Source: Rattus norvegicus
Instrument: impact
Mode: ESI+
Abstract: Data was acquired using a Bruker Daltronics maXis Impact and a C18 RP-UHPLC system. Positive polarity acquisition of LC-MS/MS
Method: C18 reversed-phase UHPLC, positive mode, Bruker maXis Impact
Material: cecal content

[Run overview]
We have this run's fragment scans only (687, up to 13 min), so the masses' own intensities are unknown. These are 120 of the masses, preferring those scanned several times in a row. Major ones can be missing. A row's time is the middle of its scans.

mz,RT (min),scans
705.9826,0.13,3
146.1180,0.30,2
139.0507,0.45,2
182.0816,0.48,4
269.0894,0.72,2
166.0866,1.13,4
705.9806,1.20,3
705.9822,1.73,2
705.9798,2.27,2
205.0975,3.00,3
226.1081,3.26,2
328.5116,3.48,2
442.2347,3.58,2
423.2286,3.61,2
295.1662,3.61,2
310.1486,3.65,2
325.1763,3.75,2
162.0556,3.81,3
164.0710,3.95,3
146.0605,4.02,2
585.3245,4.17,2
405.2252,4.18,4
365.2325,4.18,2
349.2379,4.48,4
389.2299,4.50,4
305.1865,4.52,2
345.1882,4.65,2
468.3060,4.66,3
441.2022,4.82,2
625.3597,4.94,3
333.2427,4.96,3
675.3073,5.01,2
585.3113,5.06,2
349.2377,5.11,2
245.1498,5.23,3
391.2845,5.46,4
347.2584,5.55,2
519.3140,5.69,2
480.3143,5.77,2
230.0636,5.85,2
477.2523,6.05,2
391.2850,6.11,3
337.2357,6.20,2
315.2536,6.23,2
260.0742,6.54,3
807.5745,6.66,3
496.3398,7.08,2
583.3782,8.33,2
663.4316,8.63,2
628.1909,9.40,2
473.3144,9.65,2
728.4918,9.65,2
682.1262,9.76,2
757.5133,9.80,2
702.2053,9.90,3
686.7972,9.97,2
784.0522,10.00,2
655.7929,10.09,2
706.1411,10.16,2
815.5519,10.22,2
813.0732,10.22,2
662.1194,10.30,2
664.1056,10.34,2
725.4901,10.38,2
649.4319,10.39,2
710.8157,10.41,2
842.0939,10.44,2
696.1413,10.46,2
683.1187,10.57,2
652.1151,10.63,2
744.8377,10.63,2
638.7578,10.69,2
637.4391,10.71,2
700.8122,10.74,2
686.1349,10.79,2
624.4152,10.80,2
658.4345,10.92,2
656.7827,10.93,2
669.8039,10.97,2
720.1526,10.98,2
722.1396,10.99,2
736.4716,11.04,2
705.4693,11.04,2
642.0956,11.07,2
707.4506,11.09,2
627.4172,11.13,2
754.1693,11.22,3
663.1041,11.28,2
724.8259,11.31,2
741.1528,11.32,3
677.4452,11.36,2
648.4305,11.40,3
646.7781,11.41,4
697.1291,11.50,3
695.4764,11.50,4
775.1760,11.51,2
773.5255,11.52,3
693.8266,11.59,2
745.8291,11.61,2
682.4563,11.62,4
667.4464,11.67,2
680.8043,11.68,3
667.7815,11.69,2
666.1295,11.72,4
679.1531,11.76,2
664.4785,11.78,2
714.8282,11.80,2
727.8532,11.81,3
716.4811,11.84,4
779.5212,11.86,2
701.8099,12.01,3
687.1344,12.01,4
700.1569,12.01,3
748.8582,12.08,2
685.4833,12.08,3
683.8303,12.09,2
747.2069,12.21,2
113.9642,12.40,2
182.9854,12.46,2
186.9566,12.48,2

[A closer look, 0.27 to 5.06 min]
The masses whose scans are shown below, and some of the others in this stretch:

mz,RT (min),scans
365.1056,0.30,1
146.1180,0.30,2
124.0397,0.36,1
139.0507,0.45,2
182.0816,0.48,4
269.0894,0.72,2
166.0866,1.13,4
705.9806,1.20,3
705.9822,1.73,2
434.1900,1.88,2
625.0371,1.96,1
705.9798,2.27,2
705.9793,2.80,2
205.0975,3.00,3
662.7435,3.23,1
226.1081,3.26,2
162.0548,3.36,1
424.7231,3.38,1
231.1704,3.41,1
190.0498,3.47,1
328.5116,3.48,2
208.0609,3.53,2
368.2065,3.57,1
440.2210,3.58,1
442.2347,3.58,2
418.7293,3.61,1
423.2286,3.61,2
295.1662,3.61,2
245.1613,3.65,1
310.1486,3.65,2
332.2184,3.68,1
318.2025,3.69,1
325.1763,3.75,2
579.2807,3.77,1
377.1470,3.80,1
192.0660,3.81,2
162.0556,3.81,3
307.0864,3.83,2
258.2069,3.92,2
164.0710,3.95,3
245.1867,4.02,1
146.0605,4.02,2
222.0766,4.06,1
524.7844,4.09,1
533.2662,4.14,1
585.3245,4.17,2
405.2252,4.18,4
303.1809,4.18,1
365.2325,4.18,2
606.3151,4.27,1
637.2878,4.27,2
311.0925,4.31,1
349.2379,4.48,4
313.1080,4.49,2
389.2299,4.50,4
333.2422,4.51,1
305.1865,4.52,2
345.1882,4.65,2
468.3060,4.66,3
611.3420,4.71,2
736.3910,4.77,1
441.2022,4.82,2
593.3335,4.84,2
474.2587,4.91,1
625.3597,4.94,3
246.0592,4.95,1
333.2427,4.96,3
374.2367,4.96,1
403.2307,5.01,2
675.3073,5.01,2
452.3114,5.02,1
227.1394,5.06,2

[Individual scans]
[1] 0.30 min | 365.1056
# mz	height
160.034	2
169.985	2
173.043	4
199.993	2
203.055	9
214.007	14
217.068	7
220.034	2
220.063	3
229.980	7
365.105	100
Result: Ion C12H22NaO11+, likely [M+Na]+ of C12H22O11; structure open. Class: Organooxygen compounds. A better scan would help confirm this.
Annotated peaks: 365.105 C12H22NaO11+ precursor; 217.068 C7H14NaO6+; 203.055 C8H11O6+; 173.043 C5H10NaO5+

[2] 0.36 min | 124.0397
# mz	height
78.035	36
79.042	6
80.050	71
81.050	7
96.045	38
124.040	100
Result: [M+H]+ of C6H5NO2, probably nicotinic acid, O=C(O)c1cccnc1. Class: Pyridines and derivatives.
Annotated peaks: 124.040 C6H6NO2+ precursor; 96.045 C5H6NO+; 80.050 C5H6N+
Candidates for C6H5NO2 [M+H]+, with the chance of each: nicotinic acid, O=C(O)c1cccnc1 0.89; none of these 0.11

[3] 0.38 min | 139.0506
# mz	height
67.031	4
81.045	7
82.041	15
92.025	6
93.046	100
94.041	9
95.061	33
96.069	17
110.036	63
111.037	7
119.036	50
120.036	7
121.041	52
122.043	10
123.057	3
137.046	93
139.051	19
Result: [M+H]+ of C6H6N2O2, probably Urocanic acid, O=C(O)C=Cc1cnc[nH]1.

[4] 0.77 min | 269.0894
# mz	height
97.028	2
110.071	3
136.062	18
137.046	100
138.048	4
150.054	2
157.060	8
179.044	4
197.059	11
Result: [M+H]+ of C10H12N4O5, probably Inosine, O=c1nc[nH]c2c1ncn2C1OC(CO)C(O)C1O. Class: Purine nucleosides.
Annotated peaks: 137.046 C5H5N4O+ (piece *n1cnc2c(=O)nc[nH]c21)
Candidates for C10H12N4O5 [M+H]+, with the chance of each: Inosine, O=c1nc[nH]c2c1ncn2C1OC(CO)C(O)C1O 0.89; none of these 0.11

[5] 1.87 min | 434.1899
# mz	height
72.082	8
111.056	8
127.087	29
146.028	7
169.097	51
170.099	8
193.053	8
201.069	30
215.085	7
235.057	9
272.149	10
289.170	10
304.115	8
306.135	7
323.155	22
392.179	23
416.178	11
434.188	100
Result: Ion C17H32N5O4S2+, likely [M+H]+ of C17H31N5O4S2; structure open. A better scan would help confirm this.
Annotated peaks: 434.188 C17H32N5O4S2+ precursor; 416.178 C17H30N5O3S2+; 392.179 C15H30N5O3S2+; 323.155 C15H23N4O2S+; 304.115 C12H22N3O2S2+; 289.170 C12H25N4O2S+; 272.149 C11H20N4O4+•; 235.057 C8H15N2O2S2+; 169.097 C8H13N2O2+; 146.028 C5H8NO2S+; 127.087 C6H11N2O+; 111.056 C5H7N2O+

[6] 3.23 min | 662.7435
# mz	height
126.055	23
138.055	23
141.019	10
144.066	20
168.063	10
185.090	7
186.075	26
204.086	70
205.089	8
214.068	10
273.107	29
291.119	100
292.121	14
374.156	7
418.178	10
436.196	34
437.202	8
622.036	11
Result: Fragments with one fitting formula: 144.066 C6H10NO3+, 141.019 C6H5O4+. Formula: undetermined. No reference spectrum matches.

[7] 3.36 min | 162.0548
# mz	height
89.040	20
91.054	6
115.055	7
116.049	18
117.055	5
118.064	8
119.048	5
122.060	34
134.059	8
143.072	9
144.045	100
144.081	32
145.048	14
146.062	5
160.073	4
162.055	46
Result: Ion C9H8NO2+, likely [M+H]+ of C9H7NO2; structure open. A better scan would help confirm this.
Annotated peaks: 162.055 C9H8NO2+ precursor; 144.045 C9H6NO+; 116.049 C8H6N+; 91.054 C7H7+
Candidates for C9H7NO2 [M+H]+, with the chance of each: 2,8-Quinolinediol, O=c1ccc2cccc(O)c2[nH]1 0.07; quinoline-2,6-diol, Oc1ccc2nc(O)ccc2c1 0.07; 2,4-Quinolinediol, Oc1cc(O)c2ccccc2n1 0.05; 1,5-isoquinolinediol, O=c1[nH]ccc2c(O)cccc12 0.05; 7-hydroxy-1H-quinolin-2-one, O=c1ccc2ccc(O)cc2[nH]1 0.03; none of these 0.73

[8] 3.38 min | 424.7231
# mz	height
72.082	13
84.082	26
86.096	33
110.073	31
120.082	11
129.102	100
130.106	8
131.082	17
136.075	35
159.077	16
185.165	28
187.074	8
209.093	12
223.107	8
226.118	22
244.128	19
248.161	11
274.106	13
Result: Fragments with one fitting formula: 159.077 C6H11N2O3+, 120.082 C8H10N+, 86.096 C5H12N+, 84.082 C5H10N+. Often a marker: 86.096 (leucine or isoleucine immonium), 84.082 (lysine or pipecolate immonium); isomers are possible. Formula: undetermined. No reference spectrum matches.

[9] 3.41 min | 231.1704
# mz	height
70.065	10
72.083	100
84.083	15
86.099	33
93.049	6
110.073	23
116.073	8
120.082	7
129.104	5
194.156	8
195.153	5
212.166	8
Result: Tentative composition C11H23N2O3+. A better scan would help confirm this. Some main peaks are unassigned, so the spectrum may be mixed.

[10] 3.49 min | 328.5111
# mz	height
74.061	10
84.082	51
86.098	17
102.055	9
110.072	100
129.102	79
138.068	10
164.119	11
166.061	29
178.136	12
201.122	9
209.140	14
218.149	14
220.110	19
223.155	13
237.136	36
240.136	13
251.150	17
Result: Fragments with one fitting formula: 102.055 C4H8NO2+, 86.098 C5H12N+, 84.082 C5H10N+, 74.061 C3H8NO+. Often a marker: 86.098 (leucine or isoleucine immonium), 84.082 (lysine or pipecolate immonium); isomers are possible. Formula: undetermined. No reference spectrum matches.

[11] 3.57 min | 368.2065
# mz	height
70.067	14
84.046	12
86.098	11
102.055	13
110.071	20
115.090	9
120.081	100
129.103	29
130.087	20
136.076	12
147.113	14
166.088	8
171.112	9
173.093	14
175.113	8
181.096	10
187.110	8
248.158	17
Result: Fragments with one fitting formula: 130.087 C6H12NO2+, 120.081 C8H10N+, 110.071 C5H8N3+, 102.055 C4H8NO2+, 86.098 C5H12N+, 84.046 C4H6NO+. Often a marker: 120.081 (phenylalanine immonium), 110.071 (histidine immonium); isomers are possible. Formula: undetermined. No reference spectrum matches.

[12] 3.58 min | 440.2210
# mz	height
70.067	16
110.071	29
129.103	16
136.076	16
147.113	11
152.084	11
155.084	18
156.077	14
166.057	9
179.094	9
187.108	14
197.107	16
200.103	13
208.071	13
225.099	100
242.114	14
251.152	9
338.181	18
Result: Fragments with one fitting formula: 147.113 C6H15N2O2+. Formula: undetermined. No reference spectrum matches.

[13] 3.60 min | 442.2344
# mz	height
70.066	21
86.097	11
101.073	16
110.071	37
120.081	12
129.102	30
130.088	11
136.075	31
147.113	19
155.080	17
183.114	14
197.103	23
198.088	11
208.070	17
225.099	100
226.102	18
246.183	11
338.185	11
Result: Fragments with one fitting formula: 147.113 C6H15N2O2+, 130.088 C6H12NO2+, 120.081 C8H10N+, 110.071 C5H8N3+, 86.097 C5H12N+. Often a marker: 110.071 (histidine immonium); isomers are possible. Formula: undetermined. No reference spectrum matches.

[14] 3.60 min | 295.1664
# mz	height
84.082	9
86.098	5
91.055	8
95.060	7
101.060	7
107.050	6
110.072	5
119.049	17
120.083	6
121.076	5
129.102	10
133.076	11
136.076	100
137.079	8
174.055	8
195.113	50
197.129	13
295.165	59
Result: Ion C15H23N2O4+, likely [M+H]+ of C15H22N2O4; structure open. Class: Carboxylic acids and derivatives.
Annotated peaks: 295.165 C15H23N2O4+ precursor; 197.129 C10H17N2O2+; 195.113 C10H15N2O2+; 136.076 C8H10NO+; 133.076 C8H9N2+; 129.102 C6H13N2O+; 121.076 C7H9N2+; 119.049 C8H7O+; 107.050 C7H7O+; 101.060 C5H9O2+; 95.060 C5H7N2+; 91.055 C7H7+
Candidates for C15H22N2O4 [M+H]+, with the chance of each: H-Tyr-Ile-OH, CCC(C)C(NC(=O)C(N)Cc1ccc(O)cc1)C(=O)O 0.15; H-Tyr-Leu-OH, CC(C)CC(NC(=O)C(N)Cc1ccc(O)cc1)C(=O)O 0.09; none of these 0.76

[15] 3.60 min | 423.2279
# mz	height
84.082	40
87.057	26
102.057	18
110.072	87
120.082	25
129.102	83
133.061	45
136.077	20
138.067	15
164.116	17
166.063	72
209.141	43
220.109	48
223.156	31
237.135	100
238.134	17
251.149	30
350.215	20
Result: Fragments with one fitting formula: 120.082 C8H10N+, 84.082 C5H10N+. Often a marker: 120.082 (phenylalanine immonium), 84.082 (lysine or pipecolate immonium); isomers are possible. Formula: undetermined. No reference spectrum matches.

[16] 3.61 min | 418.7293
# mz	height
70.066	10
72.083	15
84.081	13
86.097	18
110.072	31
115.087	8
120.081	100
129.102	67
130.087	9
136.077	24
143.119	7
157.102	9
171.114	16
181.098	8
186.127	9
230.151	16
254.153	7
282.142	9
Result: Fragments with one fitting formula: 157.102 C12H13+, 143.119 C7H15N2O+, 136.077 C8H10NO+, 130.087 C6H12NO2+, 120.081 C8H10N+, 115.087 C5H11N2O+, 86.097 C5H12N+, 84.081 C5H10N+, 70.066 C4H8N+. Often a marker: 136.077 (tyrosine immonium), 120.081 (phenylalanine immonium), 86.097 (leucine or isoleucine immonium); isomers are possible. Formula: undetermined. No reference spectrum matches.

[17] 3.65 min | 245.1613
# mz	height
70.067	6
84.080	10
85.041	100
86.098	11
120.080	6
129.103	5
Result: Tentative composition C10H21N4O3+. This spectrum alone may not be enough to confirm it.

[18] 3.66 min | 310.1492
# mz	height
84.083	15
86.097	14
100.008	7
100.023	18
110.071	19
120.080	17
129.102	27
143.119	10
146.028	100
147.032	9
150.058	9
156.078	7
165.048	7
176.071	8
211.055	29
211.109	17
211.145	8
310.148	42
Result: Tentative composition C16H24NO3S+. A better scan would help confirm this.
Annotated peaks: 310.148 C16H24NO3S+ precursor; 176.071 C10H10NO2+; 150.058 C5H12NO2S+; 146.028 C5H8NO2S+; 120.080 C8H10N+; 86.097 C5H12N+
Candidates for C16H23NO3S [M+H]+, with the chance of each: CCC(C)(C)c1ccc(OCC2NC(C(=O)O)CS2)cc1 0.21; Cc1ccc(C(C)(C)C)c(OCC2NC(C(=O)O)CS2)c1 0.04; none of these 0.75

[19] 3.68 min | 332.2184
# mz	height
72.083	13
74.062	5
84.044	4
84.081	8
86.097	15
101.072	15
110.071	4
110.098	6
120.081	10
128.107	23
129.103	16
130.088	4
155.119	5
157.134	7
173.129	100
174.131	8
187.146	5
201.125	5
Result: Ion C15H30N3O5+, likely [M+H]+ of C15H29N3O5; structure open. Class: Carboxylic acids and derivatives.
Annotated peaks: 201.125 C9H17N2O3+; 173.129 C8H17N2O2+; 157.134 C8H17N2O+; 155.119 C8H15N2O+; 129.103 C6H13N2O+; 128.107 C7H14NO+; 120.081 C8H10N+; 110.071 C5H8N3+; 101.072 C4H9N2O+; 86.097 C5H12N+; 84.081 C5H10N+
Candidates for C15H29N3O5 [M+H]+, with the chance of each: Thr-Val-Ile, CCC(C)C(NC(=O)C(NC(=O)C(N)C(C)O)C(C)C)C(=O)O 0.19; Thr-Val-Leu, CC(C)CC(NC(=O)C(NC(=O)C(N)C(C)O)C(C)C)C(=O)O 0.17; none of these 0.64

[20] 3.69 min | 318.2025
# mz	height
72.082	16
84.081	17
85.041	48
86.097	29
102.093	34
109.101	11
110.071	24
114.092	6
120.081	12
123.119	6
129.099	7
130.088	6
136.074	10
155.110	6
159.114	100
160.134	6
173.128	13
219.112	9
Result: Tentative composition C14H28N3O5+. This spectrum alone may not be enough to confirm it.
Annotated peaks: 173.128 C8H17N2O2+; 160.134 C8H18NO2+; 159.114 C7H15N2O2+; 120.081 C8H10N+; 114.092 C6H12NO+; 110.071 C5H8N3+; 109.101 C8H13+; 102.093 C5H12NO+; 86.097 C5H12N+; 85.041 C3H5N2O+; 84.081 C5H10N+; 72.082 C4H10N+

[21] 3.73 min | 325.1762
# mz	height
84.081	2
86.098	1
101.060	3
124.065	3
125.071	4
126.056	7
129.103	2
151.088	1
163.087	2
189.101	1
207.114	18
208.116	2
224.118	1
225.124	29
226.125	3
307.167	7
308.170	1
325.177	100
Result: Tentative composition C16H25N2O5+. A better scan would help confirm this.
Annotated peaks: 325.177 C16H25N2O5+ precursor; 307.167 C16H23N2O4+; 225.124 C11H17N2O3+; 207.114 C11H15N2O2+; 163.087 C9H11N2O+; 129.103 C6H13N2O+; 126.056 C6H8NO2+; 125.071 C6H9N2O+; 101.060 C5H9O2+; 84.081 C5H10N+

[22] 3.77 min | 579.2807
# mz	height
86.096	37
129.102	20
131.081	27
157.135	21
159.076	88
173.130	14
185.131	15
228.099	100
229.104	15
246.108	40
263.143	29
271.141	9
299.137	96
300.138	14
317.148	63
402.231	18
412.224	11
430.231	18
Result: Tentative composition C23H43N6O9S+.
Annotated peaks: 412.224 C15H34N5O6S+; 299.137 C12H19N4O5+; 271.141 C11H19N4O4+; 228.099 C9H14N3O4+; 173.130 C8H17N2O2+; 159.076 C6H11N2O3+; 157.135 C8H17N2O+; 131.081 C5H11N2O2+; 129.102 C6H13N2O+; 86.096 C5H12N+

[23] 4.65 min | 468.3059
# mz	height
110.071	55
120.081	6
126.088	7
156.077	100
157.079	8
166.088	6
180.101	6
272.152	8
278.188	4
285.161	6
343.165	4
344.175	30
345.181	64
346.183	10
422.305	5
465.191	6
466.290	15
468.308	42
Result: Ion C24H42N3O6+, likely [M+H]+ of C24H41N3O6; structure open. A better scan would help confirm this.
Annotated peaks: 468.308 C24H42N3O6+ precursor; 422.305 C23H40N3O4+; 278.188 C15H24N3O2+; 166.088 C9H12NO2+; 156.077 C6H10N3O2+; 120.081 C8H10N+; 110.071 C5H8N3+
Candidates for C24H41N3O6 [M+H]+, with the chance of each: CCCCCCCCC1OOC(CCCCCCCC(=O)NC(Cc2cnc[nH]2)C(=O)O)O1 (in silico) 0.14; none of these 0.86

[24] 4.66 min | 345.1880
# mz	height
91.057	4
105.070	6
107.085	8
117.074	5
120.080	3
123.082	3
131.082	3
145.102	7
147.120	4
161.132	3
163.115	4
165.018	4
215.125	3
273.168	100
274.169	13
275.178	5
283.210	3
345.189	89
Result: Ion C15H30NaO7+, likely [M+Na]+ of C15H30O7; structure open. A better scan would help confirm this.
Annotated peaks: 345.189 C15H30NaO7+ precursor; 273.168 C12H26NaO5+; 145.102 C11H13+; 107.085 C8H11+; 105.070 C8H9+
Candidates for C15H30O7 [M+Na]+, with the chance of each: CCCCOCCOCCOCCOCCOCCC(=O)O 0.39; CC(O)COC(C)COC(C)COC(C)COCCC(=O)O 0.07; none of these 0.54

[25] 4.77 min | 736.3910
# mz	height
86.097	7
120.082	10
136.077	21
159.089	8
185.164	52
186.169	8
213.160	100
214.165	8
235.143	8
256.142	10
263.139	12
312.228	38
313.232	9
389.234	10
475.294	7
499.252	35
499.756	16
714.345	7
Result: Fragments with one fitting formula: 136.077 C8H10NO+, 120.082 C8H10N+, 86.097 C5H12N+. Often a marker: 136.077 (tyrosine immonium); isomers are possible. Formula: undetermined. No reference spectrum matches.

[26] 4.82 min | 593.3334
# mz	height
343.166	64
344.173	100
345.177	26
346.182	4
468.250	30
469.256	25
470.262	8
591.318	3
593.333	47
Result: Ion C33H45N4O6+, likely [M+H]+ of C33H44N4O6; structure open. Class: Tetrapyrroles and derivatives.
Annotated peaks: 593.333 C33H45N4O6+ precursor; 469.256 C26H35N3O5+•; 468.250 C26H34N3O5+; 344.173 C19H24N2O4+•; 343.166 C19H23N2O4+
Candidates for C33H44N4O6 [M+H]+, with the chance of each: CCC1=C(C)C(=O)NC1CC1=NC(=Cc2[nH]c(CC3NC(=O)C(CC)C3C)c(C)c2CCC(=O)O)C(CCC(=O)O)=C1C (in silico) 0.12; CCC=C(C)C(Cc1[nH]c(C=C2N=C(CC3NC(=O)C(C)=C3CC)C(C)=C2CCC(=O)O)c(CCC(=O)O)c1C)NC=O 0.04; none of these 0.84

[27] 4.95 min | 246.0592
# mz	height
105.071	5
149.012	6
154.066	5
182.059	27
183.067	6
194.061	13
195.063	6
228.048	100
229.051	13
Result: Tentative composition C13H12NO2S+.
Annotated peaks: 228.048 C13H10NOS+; 194.061 C13H8NO+; 154.066 C11H8N+; 105.071 C8H9+

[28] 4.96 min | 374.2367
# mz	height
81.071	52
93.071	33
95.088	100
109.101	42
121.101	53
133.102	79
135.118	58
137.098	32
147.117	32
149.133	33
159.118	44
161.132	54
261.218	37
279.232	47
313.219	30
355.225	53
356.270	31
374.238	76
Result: Fragments with one fitting formula: 159.118 C12H15+, 149.133 C11H17+, 147.117 C11H15+, 137.098 C9H13O+, 135.118 C10H15+, 133.102 C10H13+, 121.101 C9H13+, 109.101 C8H13+, 93.071 C7H9+, 81.071 C6H9+. Formula: undetermined. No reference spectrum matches.

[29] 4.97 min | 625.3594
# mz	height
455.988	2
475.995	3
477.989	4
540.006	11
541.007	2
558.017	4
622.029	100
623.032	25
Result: Tentative composition C34H49N4O7+. A better scan would help confirm this. Some main peaks are unassigned, so the spectrum may be mixed.

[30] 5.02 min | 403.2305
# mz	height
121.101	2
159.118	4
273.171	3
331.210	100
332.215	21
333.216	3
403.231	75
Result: Ion C18H36NaO8+, likely [M+Na]+ of C18H36O8; structure open.
Annotated peaks: 403.231 C18H36NaO8+ precursor; 331.210 C15H32NaO6+

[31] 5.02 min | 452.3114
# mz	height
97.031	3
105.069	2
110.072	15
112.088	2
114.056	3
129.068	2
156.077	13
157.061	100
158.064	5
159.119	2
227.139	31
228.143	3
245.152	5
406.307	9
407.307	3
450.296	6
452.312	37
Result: Ion C24H42N3O5+, likely [M+H]+ of C24H41N3O5; structure open. A better scan would help confirm this.
Annotated peaks: 452.312 C24H42N3O5+ precursor; 406.307 C23H40N3O3+; 227.139 C11H19N2O3+; 157.061 C6H9N2O3+; 156.077 C6H10N3O2+; 110.072 C5H8N3+
Candidates for C24H41N3O5 [M+H]+, with the chance of each: O=C(O)CCCCCCCCCCCCCCCCC(=O)NC(Cc1cnc[nH]1)C(=O)O (in silico) 0.11; none of these 0.89

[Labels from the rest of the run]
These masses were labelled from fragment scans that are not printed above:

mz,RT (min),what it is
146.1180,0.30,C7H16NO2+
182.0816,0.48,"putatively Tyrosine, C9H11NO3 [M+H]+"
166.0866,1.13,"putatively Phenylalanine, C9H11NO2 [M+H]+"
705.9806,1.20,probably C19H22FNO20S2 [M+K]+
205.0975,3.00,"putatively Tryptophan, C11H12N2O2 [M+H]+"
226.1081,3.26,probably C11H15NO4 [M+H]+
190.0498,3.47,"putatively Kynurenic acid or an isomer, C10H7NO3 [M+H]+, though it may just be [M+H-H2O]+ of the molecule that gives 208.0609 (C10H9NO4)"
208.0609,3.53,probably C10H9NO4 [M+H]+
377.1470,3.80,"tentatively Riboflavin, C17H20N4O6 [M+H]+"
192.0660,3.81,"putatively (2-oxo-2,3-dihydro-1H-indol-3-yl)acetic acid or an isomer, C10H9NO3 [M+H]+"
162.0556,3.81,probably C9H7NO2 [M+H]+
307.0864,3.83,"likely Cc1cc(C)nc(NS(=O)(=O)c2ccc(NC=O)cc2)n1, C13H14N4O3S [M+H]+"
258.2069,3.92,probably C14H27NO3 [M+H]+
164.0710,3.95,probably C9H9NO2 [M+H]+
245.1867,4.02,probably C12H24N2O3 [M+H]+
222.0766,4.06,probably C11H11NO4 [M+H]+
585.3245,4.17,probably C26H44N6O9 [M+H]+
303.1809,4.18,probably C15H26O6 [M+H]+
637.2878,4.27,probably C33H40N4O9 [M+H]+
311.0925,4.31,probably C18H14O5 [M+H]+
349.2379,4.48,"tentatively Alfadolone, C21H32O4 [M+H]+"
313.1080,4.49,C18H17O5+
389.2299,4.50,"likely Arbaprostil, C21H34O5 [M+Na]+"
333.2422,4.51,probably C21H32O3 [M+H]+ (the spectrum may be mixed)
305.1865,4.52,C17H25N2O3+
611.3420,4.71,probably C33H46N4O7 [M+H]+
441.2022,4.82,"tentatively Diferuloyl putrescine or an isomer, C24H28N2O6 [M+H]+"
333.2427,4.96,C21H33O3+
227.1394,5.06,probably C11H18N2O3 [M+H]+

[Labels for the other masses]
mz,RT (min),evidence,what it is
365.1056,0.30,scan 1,probably C12H22O11 [M+Na]+
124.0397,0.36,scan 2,"likely nicotinic acid, C6H5NO2 [M+H]+"
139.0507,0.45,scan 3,"likely Urocanic acid, C6H6N2O2 [M+H]+"
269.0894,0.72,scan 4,"likely Inosine, C10H12N4O5 [M+H]+"
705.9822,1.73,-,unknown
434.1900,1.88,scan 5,probably C17H31N5O4S2 [M+H]+
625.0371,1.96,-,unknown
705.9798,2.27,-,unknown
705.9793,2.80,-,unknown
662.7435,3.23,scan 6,unknown
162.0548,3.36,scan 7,probably C9H7NO2 [M+H]+
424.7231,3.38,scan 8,unknown
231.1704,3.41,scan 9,tentatively C11H23N2O3+ (the spectrum may be mixed)
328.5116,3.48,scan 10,unknown
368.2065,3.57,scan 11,unknown
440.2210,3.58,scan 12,unknown
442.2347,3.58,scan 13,unknown
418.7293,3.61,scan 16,unknown
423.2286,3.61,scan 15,unknown
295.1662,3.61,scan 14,probably C15H22N2O4 [M+H]+
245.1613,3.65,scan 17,tentatively C10H21N4O3+
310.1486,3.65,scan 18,tentatively C16H24NO3S+
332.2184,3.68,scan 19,probably C15H29N3O5 [M+H]+
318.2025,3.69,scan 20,tentatively C14H28N3O5+
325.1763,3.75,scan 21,tentatively C16H25N2O5+
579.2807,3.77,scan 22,tentatively C23H43N6O9S+
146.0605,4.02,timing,probably [M+H-H2O]+ of the molecule that gives 164.0710 (C9H9NO2)
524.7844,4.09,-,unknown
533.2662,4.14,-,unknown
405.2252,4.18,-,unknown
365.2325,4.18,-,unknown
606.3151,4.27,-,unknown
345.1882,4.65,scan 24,probably C15H30O7 [M+Na]+
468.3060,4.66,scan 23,probably C24H41N3O6 [M+H]+
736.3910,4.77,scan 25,unknown
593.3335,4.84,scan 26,probably C33H44N4O6 [M+H]+
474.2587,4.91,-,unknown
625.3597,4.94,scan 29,tentatively C34H49N4O7+ (the spectrum may be mixed)
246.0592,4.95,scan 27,tentatively C13H12NO2S+
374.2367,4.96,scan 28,unknown
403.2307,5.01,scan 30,probably C18H36O8 [M+Na]+
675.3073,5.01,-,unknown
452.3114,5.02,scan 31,probably C24H41N3O5 [M+H]+

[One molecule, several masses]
- At 3.95 min, 2 masses probably come from one molecule, C9H9NO2: 164.0710 [M+H]+ and 146.0605 [M+H-H2O]+.